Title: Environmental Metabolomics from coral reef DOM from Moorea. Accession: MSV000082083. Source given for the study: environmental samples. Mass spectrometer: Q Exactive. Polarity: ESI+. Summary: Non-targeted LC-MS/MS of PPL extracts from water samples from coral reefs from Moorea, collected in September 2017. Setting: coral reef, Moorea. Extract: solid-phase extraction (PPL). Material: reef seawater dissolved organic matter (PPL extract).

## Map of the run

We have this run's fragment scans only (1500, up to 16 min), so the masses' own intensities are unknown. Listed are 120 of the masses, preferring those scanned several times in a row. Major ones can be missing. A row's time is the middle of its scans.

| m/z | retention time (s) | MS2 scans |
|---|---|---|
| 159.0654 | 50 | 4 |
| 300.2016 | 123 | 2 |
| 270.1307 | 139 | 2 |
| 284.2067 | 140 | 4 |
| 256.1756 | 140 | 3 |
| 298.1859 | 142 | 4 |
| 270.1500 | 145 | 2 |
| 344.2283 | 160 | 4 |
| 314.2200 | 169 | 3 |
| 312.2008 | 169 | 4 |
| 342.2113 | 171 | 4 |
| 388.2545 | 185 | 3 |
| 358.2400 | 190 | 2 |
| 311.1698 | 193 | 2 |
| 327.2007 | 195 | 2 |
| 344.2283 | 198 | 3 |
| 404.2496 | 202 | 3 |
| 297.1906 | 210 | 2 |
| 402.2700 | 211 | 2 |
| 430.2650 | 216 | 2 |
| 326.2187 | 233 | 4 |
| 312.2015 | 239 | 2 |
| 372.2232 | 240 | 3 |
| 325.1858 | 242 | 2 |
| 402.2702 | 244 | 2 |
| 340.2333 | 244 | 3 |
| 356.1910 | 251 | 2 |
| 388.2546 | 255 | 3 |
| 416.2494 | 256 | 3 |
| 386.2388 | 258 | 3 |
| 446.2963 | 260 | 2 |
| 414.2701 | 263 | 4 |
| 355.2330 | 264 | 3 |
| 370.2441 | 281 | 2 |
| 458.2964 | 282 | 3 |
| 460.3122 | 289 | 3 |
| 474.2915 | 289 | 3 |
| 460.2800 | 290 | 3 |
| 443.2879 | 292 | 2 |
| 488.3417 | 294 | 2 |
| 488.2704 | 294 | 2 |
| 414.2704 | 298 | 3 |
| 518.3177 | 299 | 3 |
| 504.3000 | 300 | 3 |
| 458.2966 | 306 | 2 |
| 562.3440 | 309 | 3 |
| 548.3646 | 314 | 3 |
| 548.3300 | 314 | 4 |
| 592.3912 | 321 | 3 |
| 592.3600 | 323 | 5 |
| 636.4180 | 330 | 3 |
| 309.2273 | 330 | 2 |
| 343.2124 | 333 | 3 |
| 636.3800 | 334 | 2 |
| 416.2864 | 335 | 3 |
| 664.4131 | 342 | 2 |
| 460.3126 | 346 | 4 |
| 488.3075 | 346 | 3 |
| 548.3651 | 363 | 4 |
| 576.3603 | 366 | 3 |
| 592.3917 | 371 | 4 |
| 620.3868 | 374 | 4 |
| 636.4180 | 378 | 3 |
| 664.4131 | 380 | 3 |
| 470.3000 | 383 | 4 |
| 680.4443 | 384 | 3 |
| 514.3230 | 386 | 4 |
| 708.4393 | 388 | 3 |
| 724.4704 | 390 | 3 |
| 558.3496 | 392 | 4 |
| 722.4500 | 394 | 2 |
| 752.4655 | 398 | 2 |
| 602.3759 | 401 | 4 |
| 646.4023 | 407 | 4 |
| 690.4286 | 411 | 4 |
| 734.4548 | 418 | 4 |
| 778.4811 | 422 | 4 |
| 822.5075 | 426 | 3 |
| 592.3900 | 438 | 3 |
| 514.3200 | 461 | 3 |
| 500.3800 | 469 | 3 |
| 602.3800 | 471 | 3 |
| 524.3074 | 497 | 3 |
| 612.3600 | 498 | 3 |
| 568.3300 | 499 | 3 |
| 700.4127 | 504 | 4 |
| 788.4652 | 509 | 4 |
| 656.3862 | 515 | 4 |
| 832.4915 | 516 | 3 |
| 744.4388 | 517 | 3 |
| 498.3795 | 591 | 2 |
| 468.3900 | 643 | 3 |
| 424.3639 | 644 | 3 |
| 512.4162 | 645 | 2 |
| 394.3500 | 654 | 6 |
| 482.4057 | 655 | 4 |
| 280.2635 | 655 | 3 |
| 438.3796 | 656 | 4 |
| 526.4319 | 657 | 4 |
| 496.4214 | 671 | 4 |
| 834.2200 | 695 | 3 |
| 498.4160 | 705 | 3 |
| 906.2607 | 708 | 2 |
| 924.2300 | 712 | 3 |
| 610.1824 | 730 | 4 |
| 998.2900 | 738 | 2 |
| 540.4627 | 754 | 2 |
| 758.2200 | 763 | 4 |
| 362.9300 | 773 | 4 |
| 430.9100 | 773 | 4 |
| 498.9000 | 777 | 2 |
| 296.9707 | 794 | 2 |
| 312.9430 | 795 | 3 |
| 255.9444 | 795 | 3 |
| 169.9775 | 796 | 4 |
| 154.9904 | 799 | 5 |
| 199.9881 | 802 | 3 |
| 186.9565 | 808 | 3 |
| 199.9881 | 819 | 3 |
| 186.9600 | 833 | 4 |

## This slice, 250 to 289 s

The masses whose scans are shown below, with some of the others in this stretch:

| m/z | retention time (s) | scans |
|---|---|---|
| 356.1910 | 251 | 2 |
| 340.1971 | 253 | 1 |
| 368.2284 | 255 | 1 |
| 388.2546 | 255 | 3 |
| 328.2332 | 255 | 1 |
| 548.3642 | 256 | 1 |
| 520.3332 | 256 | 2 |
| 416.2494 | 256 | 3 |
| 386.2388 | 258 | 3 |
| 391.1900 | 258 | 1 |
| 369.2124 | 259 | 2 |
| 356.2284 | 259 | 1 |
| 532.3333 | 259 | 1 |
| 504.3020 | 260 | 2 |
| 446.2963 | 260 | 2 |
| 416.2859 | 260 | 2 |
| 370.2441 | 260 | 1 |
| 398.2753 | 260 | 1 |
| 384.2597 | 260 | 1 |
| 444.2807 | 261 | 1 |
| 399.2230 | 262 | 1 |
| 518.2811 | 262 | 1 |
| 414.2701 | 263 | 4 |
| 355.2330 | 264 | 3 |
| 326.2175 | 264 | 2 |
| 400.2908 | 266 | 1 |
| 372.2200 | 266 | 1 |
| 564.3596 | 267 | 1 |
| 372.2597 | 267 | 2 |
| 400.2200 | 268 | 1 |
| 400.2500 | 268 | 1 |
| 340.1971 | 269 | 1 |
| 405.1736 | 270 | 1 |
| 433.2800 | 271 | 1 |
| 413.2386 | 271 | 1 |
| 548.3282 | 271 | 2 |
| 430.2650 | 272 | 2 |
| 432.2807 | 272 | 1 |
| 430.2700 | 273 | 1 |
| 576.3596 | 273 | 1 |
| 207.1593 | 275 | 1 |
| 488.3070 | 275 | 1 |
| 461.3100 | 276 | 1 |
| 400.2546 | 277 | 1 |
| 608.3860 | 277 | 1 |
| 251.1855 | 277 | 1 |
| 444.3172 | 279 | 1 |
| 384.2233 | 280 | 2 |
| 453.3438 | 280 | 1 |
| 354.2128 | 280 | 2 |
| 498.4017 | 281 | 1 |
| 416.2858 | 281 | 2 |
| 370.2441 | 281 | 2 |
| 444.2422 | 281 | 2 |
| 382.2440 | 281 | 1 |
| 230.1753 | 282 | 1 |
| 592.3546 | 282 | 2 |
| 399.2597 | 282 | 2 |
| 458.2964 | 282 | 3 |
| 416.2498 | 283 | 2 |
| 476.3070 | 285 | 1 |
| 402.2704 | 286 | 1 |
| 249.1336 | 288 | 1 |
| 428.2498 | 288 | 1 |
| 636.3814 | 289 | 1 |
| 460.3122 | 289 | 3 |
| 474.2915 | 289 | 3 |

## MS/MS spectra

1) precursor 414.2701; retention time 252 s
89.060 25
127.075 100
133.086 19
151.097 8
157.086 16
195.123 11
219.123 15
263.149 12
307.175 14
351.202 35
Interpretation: C18H40NO9+; most likely C18H36O9 as [M+NH4]+. No structure assigned.
Peaks:
- 351.202 = C16H31O8+
- 219.123 = C10H19O5+
- 195.123 = C8H19O5+
- 157.086 = C8H13O3+
- 151.097 = C6H15O4+
- 127.075 = C7H11O2+
- 89.060 = C4H9O2+

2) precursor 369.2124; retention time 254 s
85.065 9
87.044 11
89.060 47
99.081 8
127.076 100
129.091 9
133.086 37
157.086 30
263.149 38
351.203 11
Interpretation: C16H33O9+; most likely C16H32O9 as [M+H]+. No structure assigned.
Peaks:
- 263.149 = C12H23O6+
- 157.086 = C8H13O3+
- 129.091 = C7H13O2+
- 127.076 = C7H11O2+
- 99.081 = C6H11O+
- 89.060 = C4H9O2+
- 87.044 = C4H7O2+
- 85.065 = C5H9O+

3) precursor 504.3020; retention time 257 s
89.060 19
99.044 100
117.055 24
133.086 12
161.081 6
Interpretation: C21H46NO12+; most likely C21H42O12 as [M+NH4]+. No structure assigned. Likely class: Carboxylic acids and derivatives.
Peaks:
- 161.081 = C7H13O4+
- 117.055 = C5H9O3+
- 99.044 = C5H7O2+
- 89.060 = C4H9O2+
Chance of each structure for C21H42O12 [M+NH4]+:
- O=C(O)CCOCCOCCOCCOCCOCCOCCOCCOCCOCCO, p=26%
- O=C(CCOCCOCCOCCOCCOCCOCCOCCOCCO)OCCO (in silico), p=7%
- other, p=67%

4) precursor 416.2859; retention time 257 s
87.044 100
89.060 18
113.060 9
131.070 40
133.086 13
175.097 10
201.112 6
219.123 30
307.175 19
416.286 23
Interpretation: Tentative composition C18H42NO9+.
Peaks:
- 416.286 = C18H42NO9+ (precursor)
- 219.123 = C10H19O5+
- 201.112 = C10H17O4+
- 175.097 = C8H15O4+
- 131.070 = C6H11O3+
- 113.060 = C6H9O2+
- 89.060 = C4H9O2+
- 87.044 = C4H7O2+
Chance of each structure for C18H38O9 [M+NH4]+:
- CCOC(COCCOCCOCCOCCOCCOCCO)OCC (in silico), p=12%
- other, p=88%

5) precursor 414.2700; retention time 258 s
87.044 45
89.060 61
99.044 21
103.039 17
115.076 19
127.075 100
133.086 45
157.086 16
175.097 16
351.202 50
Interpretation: C18H40NO9+; most likely C18H36O9 as [M+NH4]+. No structure assigned.
Peaks:
- 351.202 = C16H31O8+
- 175.097 = C8H15O4+
- 157.086 = C8H13O3+
- 127.075 = C7H11O2+
- 115.076 = C6H11O2+
- 103.039 = C4H7O3+
- 99.044 = C5H7O2+
- 89.060 = C4H9O2+
- 87.044 = C4H7O2+

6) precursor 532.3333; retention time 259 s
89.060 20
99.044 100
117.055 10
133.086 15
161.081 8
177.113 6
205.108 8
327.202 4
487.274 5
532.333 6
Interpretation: C23H50NO12+; most likely C23H46O12 as [M+NH4]+. No structure assigned.
Peaks:
- 532.333 = C23H50NO12+ (precursor)
- 487.274 = C21H43O12+ (C2H7N lost)
- 327.202 = C14H31O8+
- 205.108 = C9H17O5+
- 161.081 = C7H13O4+
- 117.055 = C5H9O3+
- 99.044 = C5H7O2+
- 89.060 = C4H9O2+

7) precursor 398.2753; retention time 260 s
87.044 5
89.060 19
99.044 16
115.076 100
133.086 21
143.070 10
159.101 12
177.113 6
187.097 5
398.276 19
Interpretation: Tentative composition C18H40NO8+.
Peaks:
- 398.276 = C18H40NO8+ (precursor)
- 187.097 = C9H15O4+
- 159.101 = C8H15O3+
- 143.070 = C7H11O3+
- 115.076 = C6H11O2+
- 99.044 = C5H7O2+
- 89.060 = C4H9O2+
- 87.044 = C4H7O2+

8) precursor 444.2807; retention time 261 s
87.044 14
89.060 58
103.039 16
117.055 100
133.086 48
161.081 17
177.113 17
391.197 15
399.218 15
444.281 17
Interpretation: C19H42NO10+; most likely C19H38O10 as [M+NH4]+. No structure assigned. Likely class: Carboxylic acids and derivatives.
Peaks:
- 444.281 = C19H42NO10+ (precursor)
- 161.081 = C7H13O4+
- 117.055 = C5H9O3+
- 103.039 = C4H7O3+
- 89.060 = C4H9O2+
- 87.044 = C4H7O2+

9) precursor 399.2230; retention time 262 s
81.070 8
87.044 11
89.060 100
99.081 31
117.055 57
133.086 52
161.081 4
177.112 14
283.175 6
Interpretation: C17H35O10+; most likely C17H34O10 as [M+H]+. No structure assigned.
Peaks:
- 283.175 = C12H27O7+
- 161.081 = C7H13O4+
- 117.055 = C5H9O3+
- 99.081 = C6H11O+
- 89.060 = C4H9O2+
- 87.044 = C4H7O2+
- 81.070 = C6H9+
Chance of each structure for C17H34O10 [M+H]+:
- O=COCCOCCOCCOCCOCCOCCOCCOCCO (in silico), p=18%
- O=C(O)CCOCCOCCOCCOCCOCCOCCOCCO, p=9%
- other, p=73%

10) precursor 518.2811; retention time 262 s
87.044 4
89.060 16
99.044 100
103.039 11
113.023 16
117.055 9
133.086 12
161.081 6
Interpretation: C21H44NO13+; most likely C21H40O13 as [M+NH4]+. No structure assigned. Likely class: Carboxylic acids and derivatives.
Peaks:
- 161.081 = C7H13O4+
- 117.055 = C5H9O3+
- 113.023 = C5H5O3+
- 103.039 = C4H7O3+
- 99.044 = C5H7O2+
- 89.060 = C4H9O2+
- 87.044 = C4H7O2+

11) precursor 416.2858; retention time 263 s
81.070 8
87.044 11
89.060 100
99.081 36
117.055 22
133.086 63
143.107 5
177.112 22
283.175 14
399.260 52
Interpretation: C18H42NO9+; most likely C18H38O9 as [M+NH4]+. No structure assigned.
Peaks:
- 399.260 = C18H39O9+ (NH3 lost)
- 283.175 = C12H27O7+
- 143.107 = C8H15O2+
- 117.055 = C5H9O3+
- 99.081 = C6H11O+
- 89.060 = C4H9O2+
- 87.044 = C4H7O2+
- 81.070 = C6H9+

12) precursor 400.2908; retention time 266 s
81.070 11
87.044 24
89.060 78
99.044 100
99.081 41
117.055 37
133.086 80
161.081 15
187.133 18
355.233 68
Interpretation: C18H42NO8+; most likely C18H38O8 as [M+NH4]+. No structure assigned. Likely class: Organooxygen compounds.
Peaks:
- 355.233 = C16H35O8+ (C2H7N lost)
- 187.133 = C10H19O3+
- 161.081 = C7H13O4+
- 117.055 = C5H9O3+
- 99.081 = C6H11O+
- 99.044 = C5H7O2+
- 89.060 = C4H9O2+
- 87.044 = C4H7O2+
- 81.070 = C6H9+

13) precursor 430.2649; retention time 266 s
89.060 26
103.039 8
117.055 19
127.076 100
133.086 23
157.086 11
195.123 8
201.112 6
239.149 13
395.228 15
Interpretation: C18H40NO10+; most likely C18H36O10 as [M+NH4]+. No structure assigned.
Peaks:
- 395.228 = C18H35O9+ (H2O + NH3 lost)
- 239.149 = C10H23O6+
- 201.112 = C10H17O4+
- 195.123 = C8H19O5+
- 157.086 = C8H13O3+
- 127.076 = C7H11O2+
- 117.055 = C5H9O3+
- 103.039 = C4H7O3+
- 89.060 = C4H9O2+

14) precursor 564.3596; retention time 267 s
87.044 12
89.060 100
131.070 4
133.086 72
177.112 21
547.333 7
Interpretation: Level 2: dodecaethylene glycol | C24H50O13 | [M+NH4]+ | OCCOCCOCCOCCOCCOCCOCCOCCOCCOCCOCCOCCO A positional isomer or stereoisomer could give the same spectrum. Class: Organooxygen compounds.
Peaks:
- 547.333 = C24H51O13+ (NH3 lost)
- 131.070 = C6H11O3+
- 89.060 = C4H9O2+ (piece *CCOCCO)
- 87.044 = C4H7O2+

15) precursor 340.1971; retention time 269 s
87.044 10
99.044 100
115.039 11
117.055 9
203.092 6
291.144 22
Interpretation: Tentative composition C14H30NO8+.
Peaks:
- 291.144 = C13H23O7+
- 117.055 = C5H9O3+
- 115.039 = C5H7O3+
- 99.044 = C5H7O2+
- 87.044 = C4H7O2+

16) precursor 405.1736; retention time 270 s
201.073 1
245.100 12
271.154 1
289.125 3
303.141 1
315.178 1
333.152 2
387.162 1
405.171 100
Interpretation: Tentatively O=C(O)CCOCCOCCOCCOCCOCCOCCC(=O)O (C16H30O10, [M+Na]+).
Peaks:
- 405.171 = C16H30NaO10+ (precursor)
- 387.162 = C16H28NaO9+ (H2O lost)
- 333.152 = C13H26NaO8+ (C3H4O2 lost)
- 315.178 = C14H28NaO6+ (C2H2O4 lost)
- 303.141 = C12H24NaO7+
- 289.125 = C11H22NaO7+
- 271.154 = C14H23O5+
- 245.100 = C9H18NaO6+
- 201.073 = C7H14NaO5+
Chance of each structure for C16H30O10 [M+Na]+:
- O=C(O)CCOCCOCCOCCOCCOCCOCCC(=O)O, p=69%
- other, p=31%

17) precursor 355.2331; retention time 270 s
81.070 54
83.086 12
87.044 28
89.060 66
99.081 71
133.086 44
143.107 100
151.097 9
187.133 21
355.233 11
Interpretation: C16H35O8+; most likely C16H34O8 as [M+H]+. No structure assigned. Likely class: Organooxygen compounds.
Peaks:
- 355.233 = C16H35O8+ (precursor)
- 187.133 = C10H19O3+
- 151.097 = C6H15O4+
- 143.107 = C8H15O2+
- 99.081 = C6H11O+
- 89.060 = C4H9O2+
- 87.044 = C4H7O2+
- 83.086 = C6H11+
- 81.070 = C6H9+
Chance of each structure for C16H34O8 [M+H]+:
- CCC(CO)(COCCOCCO)COCCOCCOCCO (in silico), p=15%
- other, p=85%

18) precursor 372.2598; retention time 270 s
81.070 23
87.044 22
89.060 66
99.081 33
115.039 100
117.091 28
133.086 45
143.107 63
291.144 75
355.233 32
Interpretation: Appears at about the same time as scan 17, and together they fit one molecule, C16H34O8, as [M+H]+ there and [M+NH4]+ here. The ion is then C16H38NO8+.
Peaks:
- 355.233 = C16H35O8+ (NH3 lost)
- 143.107 = C8H15O2+
- 117.091 = C6H13O2+
- 115.039 = C5H7O3+
- 99.081 = C6H11O+
- 89.060 = C4H9O2+
- 87.044 = C4H7O2+
- 81.070 = C6H9+

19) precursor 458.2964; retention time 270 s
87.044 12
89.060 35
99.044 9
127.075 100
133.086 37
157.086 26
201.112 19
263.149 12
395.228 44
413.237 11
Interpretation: Tentative composition C20H44NO10+.
Peaks:
- 413.237 = C18H37O10+ (C2H7N lost)
- 395.228 = C18H35O9+
- 201.112 = C10H17O4+
- 157.086 = C8H13O3+
- 127.075 = C7H11O2+
- 99.044 = C5H7O2+
- 89.060 = C4H9O2+
- 87.044 = C4H7O2+

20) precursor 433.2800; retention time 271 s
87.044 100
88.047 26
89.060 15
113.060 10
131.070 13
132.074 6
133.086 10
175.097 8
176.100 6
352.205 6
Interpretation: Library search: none. Ranked ion formulas (unconfirmed): C22H41O8+ 0.22. Fragments with one fitting formula: 131.070 C6H11O3+, 113.060 C6H9O2+, 89.060 C4H9O2+, 87.044 C4H7O2+.

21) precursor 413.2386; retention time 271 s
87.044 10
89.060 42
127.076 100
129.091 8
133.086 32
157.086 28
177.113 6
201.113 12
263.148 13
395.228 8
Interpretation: Comes out with scan 13, and the two masses fit one molecule, C18H36O10, as [M+NH4]+ there and [M+H]+ here. That would make the ion C18H37O10+.
Peaks:
- 395.228 = C18H35O9+ (H2O lost)
- 263.148 = C12H23O6+
- 201.113 = C10H17O4+
- 157.086 = C8H13O3+
- 129.091 = C7H13O2+
- 127.076 = C7H11O2+
- 89.060 = C4H9O2+
- 87.044 = C4H7O2+

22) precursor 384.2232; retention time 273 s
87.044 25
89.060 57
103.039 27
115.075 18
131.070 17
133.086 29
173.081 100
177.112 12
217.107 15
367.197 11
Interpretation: C16H34NO9+; most likely C16H30O9 as [M+NH4]+. No structure assigned.
Peaks:
- 367.197 = C16H31O9+ (NH3 lost)
- 173.081 = C8H13O4+
- 131.070 = C6H11O3+
- 115.075 = C6H11O2+
- 103.039 = C4H7O3+
- 89.060 = C4H9O2+
- 87.044 = C4H7O2+

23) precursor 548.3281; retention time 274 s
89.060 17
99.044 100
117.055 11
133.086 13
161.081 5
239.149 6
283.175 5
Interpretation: C23H50NO13+; most likely C23H46O13 as [M+NH4]+. No structure assigned.
Peaks:
- 283.175 = C12H27O7+
- 239.149 = C10H23O6+
- 161.081 = C7H13O4+
- 117.055 = C5H9O3+
- 99.044 = C5H7O2+
- 89.060 = C4H9O2+
Chance of each structure for C23H46O13 [M+NH4]+:
- O=C(O)CCOCCOCCOCCOCCOCCOCCOCCOCCOCCOCCO, p=13%
- O=C(CCOCCOCCOCCOCCOCCOCCOCCOCCOCCO)OCCO (in silico), p=8%
- other, p=79%

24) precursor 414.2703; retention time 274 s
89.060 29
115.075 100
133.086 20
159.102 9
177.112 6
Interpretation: C18H40NO9+; most likely C18H36O9 as [M+NH4]+. No structure assigned. Likely class: Organooxygen compounds.
Peaks:
- 159.102 = C8H15O3+
- 115.075 = C6H11O2+
- 89.060 = C4H9O2+
Chance of each structure for C18H36O9 [M+NH4]+:
- C=COCCOCCOCCOCCOCCOCCOCCOCCO, p=46%
- CCCC(=O)OCCOCCOCCOCCOCCOCCOCCO, p=5%
- 1,4,7,10,13,16,19,22,25-nonaoxacycloheptacosane, C1COCCOCCOCCOCCOCCOCCOCCOCCO1, p=3%
- other, p=46%

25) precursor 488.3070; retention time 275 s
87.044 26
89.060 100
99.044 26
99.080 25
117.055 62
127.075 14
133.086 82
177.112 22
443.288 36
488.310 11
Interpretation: C21H46NO11+; most likely C21H42O11 as [M+NH4]+. No structure assigned.
Peaks:
- 488.310 = C21H46NO11+ (precursor)
- 127.075 = C7H11O2+
- 117.055 = C5H9O3+
- 99.080 = C6H11O+
- 99.044 = C5H7O2+
- 89.060 = C4H9O2+
- 87.044 = C4H7O2+
Chance of each structure for C21H42O11 [M+NH4]+:
- OCCOCCOCCOCCOCCOCCOCCOCCOCCOCC1CO1, p=7%
- CCOC(=O)CCOCCOCCOCCOCCOCCOCCOCCOCCO, p=7%
- other, p=86%

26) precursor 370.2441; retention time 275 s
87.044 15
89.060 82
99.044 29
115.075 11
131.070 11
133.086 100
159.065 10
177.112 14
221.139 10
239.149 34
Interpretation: C16H36NO8+; most likely C16H32O8 as [M+NH4]+. No structure assigned. This scan alone may not settle the call.
Peaks:
- 239.149 = C10H23O6+
- 221.139 = C10H21O5+
- 159.065 = C7H11O4+
- 131.070 = C6H11O3+
- 115.075 = C6H11O2+
- 99.044 = C5H7O2+
- 89.060 = C4H9O2+
- 87.044 = C4H7O2+

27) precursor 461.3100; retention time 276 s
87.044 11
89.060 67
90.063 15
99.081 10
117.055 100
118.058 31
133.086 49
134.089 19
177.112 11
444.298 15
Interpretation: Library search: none. Formula: undetermined. Fragments with one fitting formula: 117.055 C5H9O3+, 99.081 C6H11O+, 89.060 C4H9O2+, 87.044 C4H7O2+.

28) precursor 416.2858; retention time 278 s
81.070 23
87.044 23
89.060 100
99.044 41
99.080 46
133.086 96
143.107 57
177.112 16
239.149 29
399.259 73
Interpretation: C18H42NO9+; most likely C18H38O9 as [M+NH4]+. No structure assigned. Likely class: Organooxygen compounds.
Peaks:
- 399.259 = C18H39O9+ (NH3 lost)
- 239.149 = C10H23O6+
- 143.107 = C8H15O2+
- 99.080 = C6H11O+
- 99.044 = C5H7O2+
- 89.060 = C4H9O2+
- 87.044 = C4H7O2+
- 81.070 = C6H9+

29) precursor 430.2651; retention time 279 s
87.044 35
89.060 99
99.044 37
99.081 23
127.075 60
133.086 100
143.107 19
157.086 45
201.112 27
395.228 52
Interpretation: C18H40NO10+; most likely C18H36O10 as [M+NH4]+. No structure assigned.
Peaks:
- 395.228 = C18H35O9+ (H2O + NH3 lost)
- 201.112 = C10H17O4+
- 157.086 = C8H13O3+
- 143.107 = C8H15O2+
- 127.075 = C7H11O2+
- 99.081 = C6H11O+
- 99.044 = C5H7O2+
- 89.060 = C4H9O2+
- 87.044 = C4H7O2+

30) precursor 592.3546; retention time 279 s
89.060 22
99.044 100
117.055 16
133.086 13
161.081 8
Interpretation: C25H54NO14+; most likely C25H50O14 as [M+NH4]+. No structure assigned.
Peaks:
- 161.081 = C7H13O4+
- 117.055 = C5H9O3+
- 99.044 = C5H7O2+
- 89.060 = C4H9O2+
Chance of each structure for C25H50O14 [M+NH4]+:
- O=C(O)CCOCCOCCOCCOCCOCCOCCOCCOCCOCCOCCOCCO, p=9%
- COC(=O)COCCOCCOCCOCCOCCOCCOCCOCCOCCOCCOCCO, p=4%
- O=C(CCOCCOCCOCCOCCOCCOCCO)OCCOCCOCCOCCOCCO (in silico), p=3%
- other, p=84%

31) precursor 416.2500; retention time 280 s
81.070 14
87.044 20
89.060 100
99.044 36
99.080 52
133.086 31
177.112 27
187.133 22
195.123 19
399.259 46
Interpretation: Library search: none. Formula: undetermined. Fragments with one fitting formula: 99.080 C6H11O+, 99.044 C5H7O2+, 89.060 C4H9O2+, 87.044 C4H7O2+, 81.070 C6H9+.

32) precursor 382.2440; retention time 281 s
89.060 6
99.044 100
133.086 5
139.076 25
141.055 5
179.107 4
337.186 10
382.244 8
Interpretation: Tentative composition C17H36NO8+. This ion alone may not settle the call.
Peaks:
- 382.244 = C17H36NO8+ (precursor)
- 337.186 = C15H29O8+ (C2H7N lost)
- 179.107 = C11H15O2+
- 141.055 = C7H9O3+
- 139.076 = C8H11O2+
- 99.044 = C5H7O2+
- 89.060 = C4H9O2+

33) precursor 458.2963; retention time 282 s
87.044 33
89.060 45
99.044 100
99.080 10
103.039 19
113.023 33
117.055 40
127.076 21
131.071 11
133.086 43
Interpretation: C20H44NO10+; most likely C20H40O10 as [M+NH4]+. No structure assigned.
Peaks:
- 131.071 = C6H11O3+
- 127.076 = C7H11O2+
- 117.055 = C5H9O3+
- 113.023 = C5H5O3+
- 103.039 = C4H7O3+
- 99.080 = C6H11O+
- 99.044 = C5H7O2+
- 89.060 = C4H9O2+
- 87.044 = C4H7O2+

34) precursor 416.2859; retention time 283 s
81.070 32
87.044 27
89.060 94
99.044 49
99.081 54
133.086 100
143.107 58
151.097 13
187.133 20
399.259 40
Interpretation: C18H42NO9+; most likely C18H38O9 as [M+NH4]+. No structure assigned. Likely class: Organooxygen compounds.
Peaks:
- 399.259 = C18H39O9+ (NH3 lost)
- 187.133 = C10H19O3+
- 151.097 = C6H15O4+
- 143.107 = C8H15O2+
- 99.081 = C6H11O+
- 99.044 = C5H7O2+
- 89.060 = C4H9O2+
- 87.044 = C4H7O2+
- 81.070 = C6H9+

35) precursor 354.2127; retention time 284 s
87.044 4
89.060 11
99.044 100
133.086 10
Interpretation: C15H32NO8+; most likely C15H28O8 as [M+NH4]+. No structure assigned.
Peaks:
- 99.044 = C5H7O2+
- 89.060 = C4H9O2+
- 87.044 = C4H7O2+
Chance of each structure for C15H28O8 [M+NH4]+:
- C=CC(=O)OCCOCCOCCOCCOCCOCCO, p=16%
- O=C1CCOCCOCCOCCOCCOCCOCCO1 (in silico), p=8%
- other, p=76%

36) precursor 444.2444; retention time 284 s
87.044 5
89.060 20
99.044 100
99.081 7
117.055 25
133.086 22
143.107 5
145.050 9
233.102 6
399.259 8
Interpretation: C18H38NO11+; most likely C18H34O11 as [M+NH4]+. No structure assigned.
Peaks:
- 233.102 = C10H17O6+
- 145.050 = C6H9O4+
- 143.107 = C8H15O2+
- 117.055 = C5H9O3+
- 99.081 = C6H11O+
- 99.044 = C5H7O2+
- 89.060 = C4H9O2+
- 87.044 = C4H7O2+
Chance of each structure for C18H34O11 [M+NH4]+:
- O=C(O)CCOCCOCCOCCOCCOCCOCCOCCC(=O)O, p=12%
- other, p=88%

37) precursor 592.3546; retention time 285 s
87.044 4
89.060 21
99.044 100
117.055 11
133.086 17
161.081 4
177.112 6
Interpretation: C25H54NO14+; most likely C25H50O14 as [M+NH4]+. No structure assigned.
Peaks:
- 161.081 = C7H13O4+
- 117.055 = C5H9O3+
- 99.044 = C5H7O2+
- 89.060 = C4H9O2+
- 87.044 = C4H7O2+
Chance of each structure for C25H50O14 [M+NH4]+:
- O=C(O)CCOCCOCCOCCOCCOCCOCCOCCOCCOCCOCCOCCO, p=9%
- COC(=O)COCCOCCOCCOCCOCCOCCOCCOCCOCCOCCOCCO, p=4%
- O=C(CCOCCOCCOCCOCCOCCOCCO)OCCOCCOCCOCCOCCO (in silico), p=3%
- other, p=84%

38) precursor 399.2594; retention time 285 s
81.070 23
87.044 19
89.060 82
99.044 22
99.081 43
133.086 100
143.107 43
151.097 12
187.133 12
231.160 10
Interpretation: Appears at about the same time as scan 28, and together they fit one molecule, C18H38O9, as [M+NH4]+ there and [M+H]+ here. So this ion is probably C18H39O9+.
Peaks:
- 187.133 = C10H19O3+
- 151.097 = C6H15O4+
- 143.107 = C8H15O2+
- 99.081 = C6H11O+
- 99.044 = C5H7O2+
- 89.060 = C4H9O2+
- 87.044 = C4H7O2+
- 81.070 = C6H9+

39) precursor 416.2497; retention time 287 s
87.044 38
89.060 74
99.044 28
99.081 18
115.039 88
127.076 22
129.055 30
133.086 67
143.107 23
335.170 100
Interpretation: Tentative composition C17H38NO10+.
Peaks:
- 335.170 = C15H27O8+
- 143.107 = C8H15O2+
- 129.055 = C6H9O3+
- 127.076 = C7H11O2+
- 115.039 = C5H7O3+
- 99.081 = C6H11O+
- 99.044 = C5H7O2+
- 89.060 = C4H9O2+
- 87.044 = C4H7O2+
Chance of each structure for C17H34O10 [M+NH4]+:
- O=C(O)CCOCCOCCOCCOCCOCCOCCOCCO, p=38%
- other, p=62%

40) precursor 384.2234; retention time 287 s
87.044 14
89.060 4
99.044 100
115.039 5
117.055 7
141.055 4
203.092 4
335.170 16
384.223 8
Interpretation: Tentative composition C16H34NO9+.
Peaks:
- 384.223 = C16H34NO9+ (precursor)
- 335.170 = C15H27O8+
- 203.092 = C9H15O5+
- 141.055 = C7H9O3+
- 117.055 = C5H9O3+
- 115.039 = C5H7O3+
- 99.044 = C5H7O2+
- 89.060 = C4H9O2+
- 87.044 = C4H7O2+

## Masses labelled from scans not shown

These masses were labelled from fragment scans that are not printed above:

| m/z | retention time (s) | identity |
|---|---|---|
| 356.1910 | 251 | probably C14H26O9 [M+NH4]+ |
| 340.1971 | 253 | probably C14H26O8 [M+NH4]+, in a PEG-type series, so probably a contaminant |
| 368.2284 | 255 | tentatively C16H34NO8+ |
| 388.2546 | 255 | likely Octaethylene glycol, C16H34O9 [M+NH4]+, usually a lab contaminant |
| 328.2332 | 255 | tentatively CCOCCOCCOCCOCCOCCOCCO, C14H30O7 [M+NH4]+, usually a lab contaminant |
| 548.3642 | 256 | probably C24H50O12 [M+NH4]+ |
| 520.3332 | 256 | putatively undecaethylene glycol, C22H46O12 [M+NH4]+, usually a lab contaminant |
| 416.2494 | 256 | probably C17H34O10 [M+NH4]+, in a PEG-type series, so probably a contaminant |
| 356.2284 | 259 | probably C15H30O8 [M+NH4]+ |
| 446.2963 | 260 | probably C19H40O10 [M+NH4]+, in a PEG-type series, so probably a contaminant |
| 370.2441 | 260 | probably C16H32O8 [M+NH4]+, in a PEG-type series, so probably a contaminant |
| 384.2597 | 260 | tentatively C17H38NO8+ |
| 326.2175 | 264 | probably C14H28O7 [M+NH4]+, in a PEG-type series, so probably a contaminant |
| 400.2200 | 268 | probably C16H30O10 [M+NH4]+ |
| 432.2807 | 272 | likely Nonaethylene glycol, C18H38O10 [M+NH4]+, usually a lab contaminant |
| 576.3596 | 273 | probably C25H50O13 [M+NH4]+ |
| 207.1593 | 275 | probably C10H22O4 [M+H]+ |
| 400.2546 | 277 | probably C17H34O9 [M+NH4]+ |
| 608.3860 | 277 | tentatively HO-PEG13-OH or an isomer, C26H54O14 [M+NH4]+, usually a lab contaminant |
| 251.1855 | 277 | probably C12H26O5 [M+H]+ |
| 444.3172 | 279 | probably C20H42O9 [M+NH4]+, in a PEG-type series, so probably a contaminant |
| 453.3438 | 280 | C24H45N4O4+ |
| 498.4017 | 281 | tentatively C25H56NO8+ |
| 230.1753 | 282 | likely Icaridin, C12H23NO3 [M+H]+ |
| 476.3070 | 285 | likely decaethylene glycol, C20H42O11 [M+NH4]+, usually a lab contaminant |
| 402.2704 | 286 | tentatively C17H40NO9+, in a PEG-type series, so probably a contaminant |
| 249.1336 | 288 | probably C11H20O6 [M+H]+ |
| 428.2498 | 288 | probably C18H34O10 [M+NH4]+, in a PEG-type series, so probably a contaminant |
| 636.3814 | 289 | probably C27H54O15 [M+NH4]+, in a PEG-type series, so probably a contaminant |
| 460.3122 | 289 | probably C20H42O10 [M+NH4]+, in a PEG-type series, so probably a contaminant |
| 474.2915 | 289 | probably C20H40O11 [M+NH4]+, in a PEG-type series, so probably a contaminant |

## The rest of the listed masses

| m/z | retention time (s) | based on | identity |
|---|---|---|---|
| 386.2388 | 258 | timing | probably [M+NH4]+ of the molecule that gives 369.2124 (C16H32O9), in a PEG-type series, so probably a contaminant |
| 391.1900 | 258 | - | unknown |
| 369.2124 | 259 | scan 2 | probably C16H32O9 [M+H]+, in a PEG-type series, so probably a contaminant |
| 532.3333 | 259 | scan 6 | probably C23H46O12 [M+NH4]+ |
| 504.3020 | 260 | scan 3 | probably C21H42O12 [M+NH4]+, in a PEG-type series, so probably a contaminant |
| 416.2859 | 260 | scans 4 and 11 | probably C18H38O9 [M+NH4]+, in a PEG-type series, so probably a contaminant |
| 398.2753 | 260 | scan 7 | tentatively C18H40NO8+ |
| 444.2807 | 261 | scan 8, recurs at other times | probably C19H38O10 [M+NH4]+ (perhaps background, or a peak's tail) |
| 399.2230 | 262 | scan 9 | probably C17H34O10 [M+H]+ |
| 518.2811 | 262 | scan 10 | probably C21H40O13 [M+NH4]+ |
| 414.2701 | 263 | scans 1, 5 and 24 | probably C18H36O9 [M+NH4]+, in a PEG-type series, so probably a contaminant |
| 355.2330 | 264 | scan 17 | probably C16H34O8 [M+H]+, in a PEG-type series, so probably a contaminant |
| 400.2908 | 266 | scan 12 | probably C18H38O8 [M+NH4]+, in a PEG-type series, so probably a contaminant |
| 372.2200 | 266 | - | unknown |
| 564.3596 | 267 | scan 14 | putatively dodecaethylene glycol, C24H50O13 [M+NH4]+, usually a lab contaminant |
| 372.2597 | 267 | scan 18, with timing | probably [M+NH4]+ of the molecule that gives 355.2330 (C16H34O8), in a PEG-type series, so probably a contaminant |
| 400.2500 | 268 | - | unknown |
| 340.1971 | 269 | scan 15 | tentatively C14H30NO8+, in a PEG-type series, so probably a contaminant |
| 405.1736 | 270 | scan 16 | tentatively O=C(O)CCOCCOCCOCCOCCOCCOCCC(=O)O, C16H30O10 [M+Na]+, usually a lab contaminant |
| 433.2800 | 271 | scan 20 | unknown |
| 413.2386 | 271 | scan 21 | probably C18H36O10 [M+H]+, in a PEG-type series, so probably a contaminant |
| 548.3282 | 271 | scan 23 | probably C23H46O13 [M+NH4]+, in a PEG-type series, so probably a contaminant |
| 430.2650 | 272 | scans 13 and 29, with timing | probably [M+NH4]+ of the molecule that gives 413.2386 (C18H36O10), in a PEG-type series, so probably a contaminant |
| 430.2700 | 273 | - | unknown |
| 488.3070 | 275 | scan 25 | probably C21H42O11 [M+NH4]+ |
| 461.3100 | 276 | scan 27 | unknown |
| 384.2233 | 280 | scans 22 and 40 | probably C16H30O9 [M+NH4]+, in a PEG-type series, so probably a contaminant |
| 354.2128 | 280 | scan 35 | probably C15H28O8 [M+NH4]+ |
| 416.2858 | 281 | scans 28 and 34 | probably C18H38O9 [M+NH4]+, in a PEG-type series, so probably a contaminant |
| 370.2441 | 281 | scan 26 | probably C16H32O8 [M+NH4]+, in a PEG-type series, so probably a contaminant |
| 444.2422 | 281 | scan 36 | probably C18H34O11 [M+NH4]+ |
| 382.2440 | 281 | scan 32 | tentatively C17H36NO8+ |
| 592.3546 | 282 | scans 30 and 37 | probably C25H50O14 [M+NH4]+, in a PEG-type series, so probably a contaminant |
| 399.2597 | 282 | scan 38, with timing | probably [M+H]+ of the molecule that gives 416.2858 (C18H38O9), in a PEG-type series, so probably a contaminant |
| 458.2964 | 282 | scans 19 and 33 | probably C20H40O10 [M+NH4]+, in a PEG-type series, so probably a contaminant |
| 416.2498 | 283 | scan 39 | tentatively C17H38NO10+ |

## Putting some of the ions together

- At 259 s, 2 masses probably come from one molecule, C16H32O9, in a PEG-type series, so probably a contaminant: 369.2124 [M+H]+ and 386.2388 [M+NH4]+.
- At 264 s, 2 masses probably come from one molecule, C16H34O8, in a PEG-type series, so probably a contaminant: 355.2330 [M+H]+ and 372.2597 [M+NH4]+.
- At 271 s, 2 masses probably come from one molecule, C18H36O10, in a PEG-type series, so probably a contaminant: 413.2386 [M+H]+ and 430.2650 [M+NH4]+.
- At 281 s, 2 masses probably come from one molecule, C18H38O9, in a PEG-type series, so probably a contaminant: 416.2858 [M+NH4]+ and 399.2597 [M+H]+.